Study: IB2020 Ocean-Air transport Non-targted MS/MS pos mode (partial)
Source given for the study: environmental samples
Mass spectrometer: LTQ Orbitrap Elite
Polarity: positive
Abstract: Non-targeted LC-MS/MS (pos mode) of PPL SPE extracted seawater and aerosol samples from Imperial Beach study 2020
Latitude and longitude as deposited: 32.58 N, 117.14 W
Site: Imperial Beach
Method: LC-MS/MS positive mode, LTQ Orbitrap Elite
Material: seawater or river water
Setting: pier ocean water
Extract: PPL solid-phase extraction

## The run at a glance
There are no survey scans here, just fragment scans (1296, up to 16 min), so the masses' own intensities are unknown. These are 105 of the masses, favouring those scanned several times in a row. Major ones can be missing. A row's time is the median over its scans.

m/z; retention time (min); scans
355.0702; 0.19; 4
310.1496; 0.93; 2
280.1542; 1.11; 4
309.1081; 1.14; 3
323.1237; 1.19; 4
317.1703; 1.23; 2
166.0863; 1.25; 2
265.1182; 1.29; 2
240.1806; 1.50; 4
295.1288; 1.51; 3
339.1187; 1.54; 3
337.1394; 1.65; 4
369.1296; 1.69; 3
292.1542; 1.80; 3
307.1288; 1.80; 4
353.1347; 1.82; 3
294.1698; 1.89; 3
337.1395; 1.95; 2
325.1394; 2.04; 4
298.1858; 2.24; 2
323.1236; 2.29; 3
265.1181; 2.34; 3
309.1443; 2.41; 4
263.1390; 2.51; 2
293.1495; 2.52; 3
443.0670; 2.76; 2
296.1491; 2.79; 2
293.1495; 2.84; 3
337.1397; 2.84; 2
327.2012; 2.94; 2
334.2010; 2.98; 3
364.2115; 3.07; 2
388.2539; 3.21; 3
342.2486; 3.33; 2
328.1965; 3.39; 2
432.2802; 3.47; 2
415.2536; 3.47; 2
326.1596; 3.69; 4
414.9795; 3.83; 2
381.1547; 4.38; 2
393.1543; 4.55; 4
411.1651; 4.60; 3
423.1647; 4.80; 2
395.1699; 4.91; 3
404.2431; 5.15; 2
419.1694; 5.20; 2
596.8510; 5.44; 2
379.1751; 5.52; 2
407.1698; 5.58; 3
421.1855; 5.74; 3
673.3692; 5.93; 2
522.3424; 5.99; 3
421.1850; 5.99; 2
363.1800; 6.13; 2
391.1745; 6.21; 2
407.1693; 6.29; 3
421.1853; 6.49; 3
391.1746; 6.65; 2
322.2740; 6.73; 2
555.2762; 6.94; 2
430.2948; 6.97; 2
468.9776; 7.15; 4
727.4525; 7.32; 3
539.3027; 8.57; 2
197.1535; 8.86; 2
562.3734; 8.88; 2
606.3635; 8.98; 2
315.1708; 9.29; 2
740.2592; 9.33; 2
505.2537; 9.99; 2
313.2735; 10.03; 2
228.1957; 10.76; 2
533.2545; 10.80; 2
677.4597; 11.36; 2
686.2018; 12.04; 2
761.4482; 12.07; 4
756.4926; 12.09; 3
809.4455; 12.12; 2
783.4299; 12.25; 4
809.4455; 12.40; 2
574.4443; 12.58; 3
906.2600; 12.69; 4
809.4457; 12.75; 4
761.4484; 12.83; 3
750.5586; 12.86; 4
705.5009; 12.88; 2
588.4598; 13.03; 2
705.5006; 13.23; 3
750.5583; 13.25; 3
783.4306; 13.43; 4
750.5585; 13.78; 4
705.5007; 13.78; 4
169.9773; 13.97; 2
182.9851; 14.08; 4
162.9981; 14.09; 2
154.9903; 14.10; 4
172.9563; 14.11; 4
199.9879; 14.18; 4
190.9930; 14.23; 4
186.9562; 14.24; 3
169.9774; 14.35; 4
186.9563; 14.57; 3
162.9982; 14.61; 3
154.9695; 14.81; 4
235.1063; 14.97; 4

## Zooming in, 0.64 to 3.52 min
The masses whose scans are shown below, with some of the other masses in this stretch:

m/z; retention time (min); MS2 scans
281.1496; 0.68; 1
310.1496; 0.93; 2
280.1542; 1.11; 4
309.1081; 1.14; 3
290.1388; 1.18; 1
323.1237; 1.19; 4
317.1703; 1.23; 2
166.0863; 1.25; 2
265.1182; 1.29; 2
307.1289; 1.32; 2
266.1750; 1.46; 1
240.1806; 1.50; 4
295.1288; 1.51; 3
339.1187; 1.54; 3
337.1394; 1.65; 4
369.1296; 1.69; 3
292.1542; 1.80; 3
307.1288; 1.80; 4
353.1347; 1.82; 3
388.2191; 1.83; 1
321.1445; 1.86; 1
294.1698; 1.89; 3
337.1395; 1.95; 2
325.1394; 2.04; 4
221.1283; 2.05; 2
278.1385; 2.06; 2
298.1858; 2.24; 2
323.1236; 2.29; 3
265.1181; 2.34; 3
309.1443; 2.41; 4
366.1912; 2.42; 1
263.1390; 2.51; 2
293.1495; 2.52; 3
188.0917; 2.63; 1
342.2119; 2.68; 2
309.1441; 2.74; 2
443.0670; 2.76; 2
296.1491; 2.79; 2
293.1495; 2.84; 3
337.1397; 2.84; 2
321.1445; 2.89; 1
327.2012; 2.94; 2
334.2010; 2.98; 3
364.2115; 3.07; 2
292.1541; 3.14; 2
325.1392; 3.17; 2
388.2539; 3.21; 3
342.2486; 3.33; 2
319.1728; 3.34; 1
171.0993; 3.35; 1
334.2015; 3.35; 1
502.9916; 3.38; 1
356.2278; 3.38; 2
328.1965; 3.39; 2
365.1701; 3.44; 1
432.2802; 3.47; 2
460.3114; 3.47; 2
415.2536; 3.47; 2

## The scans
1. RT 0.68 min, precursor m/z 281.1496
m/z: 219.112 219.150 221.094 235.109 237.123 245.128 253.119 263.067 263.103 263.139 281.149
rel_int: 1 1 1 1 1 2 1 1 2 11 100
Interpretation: Ion formula probably C14H21N2O4+. This scan alone may not settle the call.
Peaks: 281.149: C14H21N2O4+ (precursor); 263.139: C14H19N2O3+ (H2O lost); 245.128: C14H17N2O2+ (2 H2O lost); 237.123: C12H17N2O3+ (C2H4O lost); 219.112: C12H15N2O2+ (C2H6O2 lost)

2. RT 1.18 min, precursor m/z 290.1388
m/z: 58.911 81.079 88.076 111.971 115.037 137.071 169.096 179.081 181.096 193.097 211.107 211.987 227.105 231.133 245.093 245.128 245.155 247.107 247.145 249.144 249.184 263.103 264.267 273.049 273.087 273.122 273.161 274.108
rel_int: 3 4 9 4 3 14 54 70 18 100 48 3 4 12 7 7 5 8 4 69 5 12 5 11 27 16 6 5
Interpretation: Small ions: 169.096 C8H13N2O2+, 137.071 C7H9N2O+, 88.076 C4H10NO+.

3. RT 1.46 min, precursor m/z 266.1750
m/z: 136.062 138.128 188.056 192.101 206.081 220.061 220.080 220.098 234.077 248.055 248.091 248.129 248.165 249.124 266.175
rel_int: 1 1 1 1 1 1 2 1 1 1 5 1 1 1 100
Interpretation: Ion formula probably C15H24NO3+. This spectrum alone may not be enough to confirm it.

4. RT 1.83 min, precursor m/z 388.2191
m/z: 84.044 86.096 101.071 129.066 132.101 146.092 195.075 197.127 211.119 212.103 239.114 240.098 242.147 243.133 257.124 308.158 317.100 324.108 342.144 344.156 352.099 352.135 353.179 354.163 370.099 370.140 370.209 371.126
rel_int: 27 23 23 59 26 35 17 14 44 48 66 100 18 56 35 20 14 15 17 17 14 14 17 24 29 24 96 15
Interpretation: Likely formula C16H29N5O6 ([M+H]+, ion C16H30N5O6+).
Peaks: 344.156: C13H22N5O6+ (C3H8 lost); 308.158: C15H22N3O4+; 257.124: C10H17N4O4+ (C6H13NO2 lost); 243.133: C11H19N2O4+ (C5H11N3O2 lost); 240.098: C10H14N3O4+ (C6H16N2O2 lost); 239.114: C10H15N4O3+ (C6H15NO3 lost); 212.103: C11H16O4+•; 211.119: C9H15N4O2+ (C7H15NO4 lost); 197.127: C10H17N2O2+ (C6H13N3O4 lost); 195.075: C9H11N2O3+ (C7H19N3O3 lost); 146.092: C5H12N3O2+; 132.101: C6H14NO2+; 129.066: C5H9N2O2+; 101.071: C4H9N2O+; 86.096: C5H12N+; 84.044: C4H6NO+
Candidates for C16H29N5O6 [M+H]+, with the chance of each: Gln-Gln-Leu, CC(C)CC(NC(=O)C(CCC(N)=O)NC(=O)C(N)CCC(N)=O)C(=O)O 0.28; Gln-Gln-Ile, CCC(C)C(NC(=O)C(CCC(N)=O)NC(=O)C(N)CCC(N)=O)C(=O)O 0.15; none of these 0.57

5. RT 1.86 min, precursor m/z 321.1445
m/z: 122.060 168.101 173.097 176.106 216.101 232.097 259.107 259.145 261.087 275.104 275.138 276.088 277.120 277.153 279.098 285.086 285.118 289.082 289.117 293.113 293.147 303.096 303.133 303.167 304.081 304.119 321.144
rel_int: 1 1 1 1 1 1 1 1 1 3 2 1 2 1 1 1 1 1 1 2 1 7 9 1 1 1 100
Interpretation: Composition C16H21N2O5+; not identified further.
Peaks: 321.144: C16H21N2O5+ (precursor); 303.133: C16H19N2O4+ (H2O lost); 289.117: C15H17N2O4+ (CH4O lost); 277.153: C15H21N2O3+ (CO2 lost); 275.138: C15H19N2O3+ (CH2O2 lost); 261.087: C13H13N2O4+ (C3H8O lost); 259.107: C14H15N2O3+ (C2H6O2 lost); 232.097: C13H14NO3+ (C3H7NO2 lost); 216.101: C13H14NO2+ (C3H7NO3 lost); 176.106: C11H14NO+ (C5H7NO4 lost); 168.101: C9H14NO2+ (C7H7NO3 lost); 122.060: C7H8NO+ (C9H13NO4 lost)

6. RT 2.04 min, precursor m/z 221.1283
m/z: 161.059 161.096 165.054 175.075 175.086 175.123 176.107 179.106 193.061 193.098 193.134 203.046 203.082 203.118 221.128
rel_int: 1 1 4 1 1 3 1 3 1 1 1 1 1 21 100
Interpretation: Likely formula C12H16N2O2 ([M+H]+, ion C12H17N2O2+).
Peaks: 221.128: C12H17N2O2+ (precursor); 203.118: C12H15N2O+ (H2O lost); 179.106: C11H15O2+ (CH2N2 lost); 175.123: C11H15N2+ (CH2O2 lost)
Candidates for C12H16N2O2 [M+H]+, with the chance of each: 4-(5,6,7,8-tetrahydro-1,8-naphthyridin-2-yl)butanoic acid, O=C(O)CCCc1ccc2c(n1)NCCC2 0.16; none of these 0.84

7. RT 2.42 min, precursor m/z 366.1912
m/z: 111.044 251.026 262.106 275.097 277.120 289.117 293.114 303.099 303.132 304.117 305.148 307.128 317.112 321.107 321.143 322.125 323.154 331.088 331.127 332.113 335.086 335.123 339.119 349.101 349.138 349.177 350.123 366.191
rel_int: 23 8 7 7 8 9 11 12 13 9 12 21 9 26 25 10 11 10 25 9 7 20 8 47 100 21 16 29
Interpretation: Small ions: 111.044 C6H7O2+.

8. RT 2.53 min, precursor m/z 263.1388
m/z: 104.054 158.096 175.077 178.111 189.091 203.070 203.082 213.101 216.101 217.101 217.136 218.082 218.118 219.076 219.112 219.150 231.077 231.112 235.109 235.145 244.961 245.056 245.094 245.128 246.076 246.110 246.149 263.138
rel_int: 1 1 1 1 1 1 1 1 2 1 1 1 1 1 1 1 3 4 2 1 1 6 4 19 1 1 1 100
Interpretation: Composition C14H19N2O3+; not identified further.
Peaks: 263.138: C14H19N2O3+ (precursor); 245.128: C14H17N2O2+ (H2O lost); 231.112: C13H15N2O2+ (CH4O lost); 219.112: C12H15N2O2+ (C2H4O lost); 216.101: C13H14NO2+ (CH5NO lost); 213.101: C13H13N2O+; 158.096: C11H12N+ (C3H7NO3 lost)

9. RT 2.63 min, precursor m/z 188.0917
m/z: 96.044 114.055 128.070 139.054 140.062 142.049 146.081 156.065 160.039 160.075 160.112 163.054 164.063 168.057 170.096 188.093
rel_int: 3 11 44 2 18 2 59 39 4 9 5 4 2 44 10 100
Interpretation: Ion formula probably C8H14NO4+.
Peaks: 156.065: C7H10NO3+ (CH4O lost); 146.081: C6H12NO3+ (C2H2O lost); 128.070: C6H10NO2+ (C2H4O2 lost); 114.055: C5H8NO2+ (C3H6O2 lost); 96.044: C5H6NO+ (C3H8O3 lost)

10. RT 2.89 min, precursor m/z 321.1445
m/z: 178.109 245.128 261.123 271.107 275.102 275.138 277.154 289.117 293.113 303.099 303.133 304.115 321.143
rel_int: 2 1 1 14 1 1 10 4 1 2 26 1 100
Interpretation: Composition C16H21N2O5+; not identified further.
Peaks: 321.143: C16H21N2O5+ (precursor); 303.133: C16H19N2O4+ (H2O lost); 289.117: C15H17N2O4+ (CH4O lost); 277.154: C15H21N2O3+ (CO2 lost); 275.138: C15H19N2O3+ (CH2O2 lost); 271.107: C15H15N2O3+

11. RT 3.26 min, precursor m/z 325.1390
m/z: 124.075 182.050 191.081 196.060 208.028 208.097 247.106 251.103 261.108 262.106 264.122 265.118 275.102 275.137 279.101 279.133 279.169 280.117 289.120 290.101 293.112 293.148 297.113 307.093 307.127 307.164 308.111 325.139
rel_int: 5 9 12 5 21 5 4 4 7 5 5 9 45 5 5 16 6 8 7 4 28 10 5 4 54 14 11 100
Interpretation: Likely formula C15H20N2O6 ([M+H]+, ion C15H21N2O6+).
Peaks: 325.139: C15H21N2O6+ (precursor); 308.111: C15H18NO6+ (NH3 lost); 307.127: C15H19N2O5+ (H2O lost); 293.112: C14H17N2O5+ (CH4O lost); 290.101: C15H16NO5+ (H2O + NH3 lost); 280.117: C14H18NO5+ (CH3NO lost); 279.133: C14H19N2O4+ (CH2O2 lost); 275.102: C14H15N2O4+; 264.122: C14H18NO4+ (CH3NO2 lost); 262.106: C14H16NO4+ (CH5NO2 lost); 261.108: C10H17N2O6+ (C5H4 lost); 247.106: C13H15N2O3+ (C2H6O3 lost); 208.097: C11H14NO3+ (C4H7NO3 lost); 196.060: C9H10NO4+ (C6H11NO2 lost); 191.081: C10H11N2O2+ (C5H10O4 lost); 124.075: C7H10NO+

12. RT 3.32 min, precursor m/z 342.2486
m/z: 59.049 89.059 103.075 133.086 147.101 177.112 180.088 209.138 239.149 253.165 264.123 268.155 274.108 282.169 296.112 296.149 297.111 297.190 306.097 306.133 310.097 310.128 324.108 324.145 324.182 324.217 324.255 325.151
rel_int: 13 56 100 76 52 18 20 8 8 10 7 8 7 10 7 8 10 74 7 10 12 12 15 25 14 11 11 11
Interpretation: Likely formula C15H32O7 ([M+NH4]+, ion C15H36NO7+).
Peaks: 297.190: C13H29O7+ (C2H7N lost); 209.138: C9H21O5+ (C6H15NO2 lost); 177.112: C8H17O4+; 147.101: C7H15O3+; 133.086: C6H13O3+; 103.075: C5H11O2+; 89.059: C4H9O2+; 59.049: C3H7O+

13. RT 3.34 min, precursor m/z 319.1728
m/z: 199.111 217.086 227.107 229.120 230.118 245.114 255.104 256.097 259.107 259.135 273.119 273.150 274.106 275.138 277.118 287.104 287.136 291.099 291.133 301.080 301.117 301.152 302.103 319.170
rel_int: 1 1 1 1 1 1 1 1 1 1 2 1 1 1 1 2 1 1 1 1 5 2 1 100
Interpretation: Likely calcium adduct ion: CaC13H31N2O2S+.

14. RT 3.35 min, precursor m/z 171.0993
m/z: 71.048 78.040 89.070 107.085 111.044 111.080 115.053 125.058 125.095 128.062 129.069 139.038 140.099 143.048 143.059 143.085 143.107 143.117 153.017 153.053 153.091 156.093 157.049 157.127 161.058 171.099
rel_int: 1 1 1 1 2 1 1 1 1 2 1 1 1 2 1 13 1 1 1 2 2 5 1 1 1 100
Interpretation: Small ions: 153.091 C9H13O2+, 125.095 C8H13O+, 111.080 C7H11O+, 111.044 C6H7O2+, 107.085 C8H11+, 71.048 C4H7O+.

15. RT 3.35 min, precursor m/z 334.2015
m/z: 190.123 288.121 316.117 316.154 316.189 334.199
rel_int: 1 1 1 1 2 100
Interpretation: Likely formula C19H27NO4 ([M+H]+, ion C19H28NO4+).

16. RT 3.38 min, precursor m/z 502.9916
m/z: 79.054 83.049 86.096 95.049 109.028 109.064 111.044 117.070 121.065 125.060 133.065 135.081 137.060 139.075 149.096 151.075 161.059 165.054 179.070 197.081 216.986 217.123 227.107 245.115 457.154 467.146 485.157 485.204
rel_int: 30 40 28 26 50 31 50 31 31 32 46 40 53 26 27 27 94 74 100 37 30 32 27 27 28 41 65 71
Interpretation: Small ions: 151.075 C9H11O2+, 149.096 C10H13O+, 109.064 C7H9O+, 109.028 C6H5O2+, 95.049 C6H7O+, 86.096 C5H12N+, 83.049 C5H7O+, 79.054 C6H7+. Often a marker: 86.096 (leucine or isoleucine immonium); isomers are possible.

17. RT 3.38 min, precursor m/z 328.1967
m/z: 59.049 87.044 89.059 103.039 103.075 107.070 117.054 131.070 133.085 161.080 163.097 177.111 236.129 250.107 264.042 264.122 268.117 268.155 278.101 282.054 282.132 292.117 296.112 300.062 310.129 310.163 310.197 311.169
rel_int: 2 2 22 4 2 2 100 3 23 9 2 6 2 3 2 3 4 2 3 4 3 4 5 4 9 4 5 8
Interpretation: [M+NH4]+ of C13H26O8, probably COC(=O)COCCOCCOCCOCCOCCO. Class: Carboxylic acids and derivatives.
Peaks: 311.169: C13H27O8+ (NH3 lost); 177.111: C8H17O4+ (*CCOCCOCCOCCO); 161.080: C7H13O4+; 133.085: C6H13O3+ (*CCOCCOCCO); 117.054: C5H9O3+; 89.059: C4H9O2+ (*CCOCCO)
Candidates for C13H26O8 [M+NH4]+, with the chance of each: COC(=O)COCCOCCOCCOCCOCCO 0.71; none of these 0.29

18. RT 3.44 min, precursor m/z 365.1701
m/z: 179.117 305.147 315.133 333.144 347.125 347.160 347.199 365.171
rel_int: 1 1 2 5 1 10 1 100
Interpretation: Likely formula C18H24N2O6 ([M+H]+, ion C18H25N2O6+).
Peaks: 365.171: C18H25N2O6+ (precursor); 347.160: C18H23N2O5+ (H2O lost); 315.133: C17H19N2O4+; 305.147: C16H21N2O4+ (C2H4O2 lost); 179.117: C10H15N2O+ (C8H10O5 lost)

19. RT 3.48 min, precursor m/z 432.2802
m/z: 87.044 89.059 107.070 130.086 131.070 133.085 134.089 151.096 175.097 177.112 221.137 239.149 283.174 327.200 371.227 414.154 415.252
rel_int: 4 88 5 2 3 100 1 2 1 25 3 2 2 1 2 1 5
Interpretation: [M+NH4]+ of C18H38O10, probably Nonaethylene glycol, OCCOCCOCCOCCOCCOCCOCCOCCOCCO. Class: Organooxygen compounds.
Peaks: 415.252: C18H39O10+ (NH3 lost); 177.112: C8H17O4+ (*CCOCCOCCOCCO); 133.085: C6H13O3+ (*CCOCCOCCO); 107.070: C4H11O3+ (*OCCOCCO); 89.059: C4H9O2+ (*CCOCCO); 87.044: C4H7O2+
Candidates for C18H38O10 [M+NH4]+, with the chance of each: Nonaethylene glycol, OCCOCCOCCOCCOCCOCCOCCOCCOCCO 0.88; none of these 0.12

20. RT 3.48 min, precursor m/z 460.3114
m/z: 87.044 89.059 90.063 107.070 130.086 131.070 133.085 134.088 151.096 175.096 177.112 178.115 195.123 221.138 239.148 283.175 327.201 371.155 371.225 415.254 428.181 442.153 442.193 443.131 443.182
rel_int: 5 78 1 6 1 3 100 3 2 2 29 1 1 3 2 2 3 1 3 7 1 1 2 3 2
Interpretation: Tentatively PEG-10EO, CCOCCOCCOCCOCCOCCOCCOCCOCCOCCO (C20H42O10, [M+NH4]+). Class: Organooxygen compounds.
Peaks: 177.112: C8H17O4+; 133.085: C6H13O3+; 107.070: C4H11O3+; 89.059: C4H9O2+; 87.044: C4H7O2+
Candidates for C20H42O10 [M+NH4]+, with the chance of each: PEG-10EO, CCOCCOCCOCCOCCOCCOCCOCCOCCOCCO 0.54; none of these 0.46

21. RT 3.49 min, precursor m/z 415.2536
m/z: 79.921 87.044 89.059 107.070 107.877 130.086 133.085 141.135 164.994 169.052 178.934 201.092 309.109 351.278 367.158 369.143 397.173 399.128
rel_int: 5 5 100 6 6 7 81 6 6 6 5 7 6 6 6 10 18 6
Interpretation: Elutes with scan 19, and the two masses fit one molecule, C18H38O10, as [M+NH4]+ there and [M+H]+ here. Tentatively Nonaethylene glycol, OCCOCCOCCOCCOCCOCCOCCOCCOCCO (C18H38O10, [M+H]+). Class: Organooxygen compounds. This scan alone may not settle the call.
Peaks: 133.085: C6H13O3+; 107.070: C4H11O3+; 89.059: C4H9O2+; 87.044: C4H7O2+
Candidates for C18H38O10 [M+H]+, with the chance of each: Nonaethylene glycol, OCCOCCOCCOCCOCCOCCOCCOCCOCCO 0.56; none of these 0.44

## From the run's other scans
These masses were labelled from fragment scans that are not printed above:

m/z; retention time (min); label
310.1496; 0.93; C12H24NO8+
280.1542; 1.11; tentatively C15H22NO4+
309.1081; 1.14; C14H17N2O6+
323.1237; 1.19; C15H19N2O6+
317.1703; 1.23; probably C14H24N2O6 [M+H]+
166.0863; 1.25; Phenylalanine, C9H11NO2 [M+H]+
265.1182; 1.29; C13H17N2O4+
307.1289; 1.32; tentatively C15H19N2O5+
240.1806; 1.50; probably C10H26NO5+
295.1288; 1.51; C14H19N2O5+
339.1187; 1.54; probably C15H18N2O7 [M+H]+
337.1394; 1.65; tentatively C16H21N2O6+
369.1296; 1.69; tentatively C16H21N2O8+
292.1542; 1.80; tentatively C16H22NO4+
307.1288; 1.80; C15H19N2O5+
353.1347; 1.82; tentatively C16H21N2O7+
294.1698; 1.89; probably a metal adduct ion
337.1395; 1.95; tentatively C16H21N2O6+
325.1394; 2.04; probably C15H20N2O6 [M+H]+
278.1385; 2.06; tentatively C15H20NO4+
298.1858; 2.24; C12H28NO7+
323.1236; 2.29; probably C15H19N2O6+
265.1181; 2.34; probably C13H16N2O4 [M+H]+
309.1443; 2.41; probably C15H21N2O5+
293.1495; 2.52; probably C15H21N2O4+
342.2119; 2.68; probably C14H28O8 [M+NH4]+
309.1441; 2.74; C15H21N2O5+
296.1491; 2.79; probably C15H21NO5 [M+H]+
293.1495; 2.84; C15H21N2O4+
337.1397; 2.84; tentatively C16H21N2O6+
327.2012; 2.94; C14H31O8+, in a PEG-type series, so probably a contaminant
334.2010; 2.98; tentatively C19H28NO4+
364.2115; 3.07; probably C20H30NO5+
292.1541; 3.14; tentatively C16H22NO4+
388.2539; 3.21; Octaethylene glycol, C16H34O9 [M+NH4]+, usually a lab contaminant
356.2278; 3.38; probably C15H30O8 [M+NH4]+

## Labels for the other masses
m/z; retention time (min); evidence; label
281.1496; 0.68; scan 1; tentatively C14H21N2O4+
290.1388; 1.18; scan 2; not assigned
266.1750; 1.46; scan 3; tentatively C15H24NO3+
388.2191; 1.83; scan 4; probably C16H29N5O6 [M+H]+
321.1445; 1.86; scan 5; C16H21N2O5+
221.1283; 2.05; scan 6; probably C12H16N2O2 [M+H]+
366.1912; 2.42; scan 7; not assigned
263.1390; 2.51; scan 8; C14H19N2O3+
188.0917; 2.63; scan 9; tentatively C8H14NO4+
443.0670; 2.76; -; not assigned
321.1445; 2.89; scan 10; C16H21N2O5+
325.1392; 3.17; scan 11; probably C15H20N2O6 [M+H]+
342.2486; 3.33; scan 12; probably C15H32O7 [M+NH4]+
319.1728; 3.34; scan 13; probably a calcium adduct ion
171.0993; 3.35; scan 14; not assigned
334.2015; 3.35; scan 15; probably C19H27NO4 [M+H]+
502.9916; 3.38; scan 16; not assigned
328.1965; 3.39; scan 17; likely COC(=O)COCCOCCOCCOCCOCCO, C13H26O8 [M+NH4]+, usually a lab contaminant
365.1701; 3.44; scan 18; probably C18H24N2O6 [M+H]+
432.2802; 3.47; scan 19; likely Nonaethylene glycol, C18H38O10 [M+NH4]+, usually a lab contaminant
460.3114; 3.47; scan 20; tentatively PEG-10EO, C20H42O10 [M+NH4]+, usually a lab contaminant
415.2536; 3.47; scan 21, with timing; probably [M+H]+ of the molecule that gives 432.2802 (likely Nonaethylene glycol), usually a lab contaminant

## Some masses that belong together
- At 3.47 min, 2 masses probably come from one molecule, likely Nonaethylene glycol (C18H38O10), usually a lab contaminant: 432.2802 [M+NH4]+ and 415.2536 [M+H]+.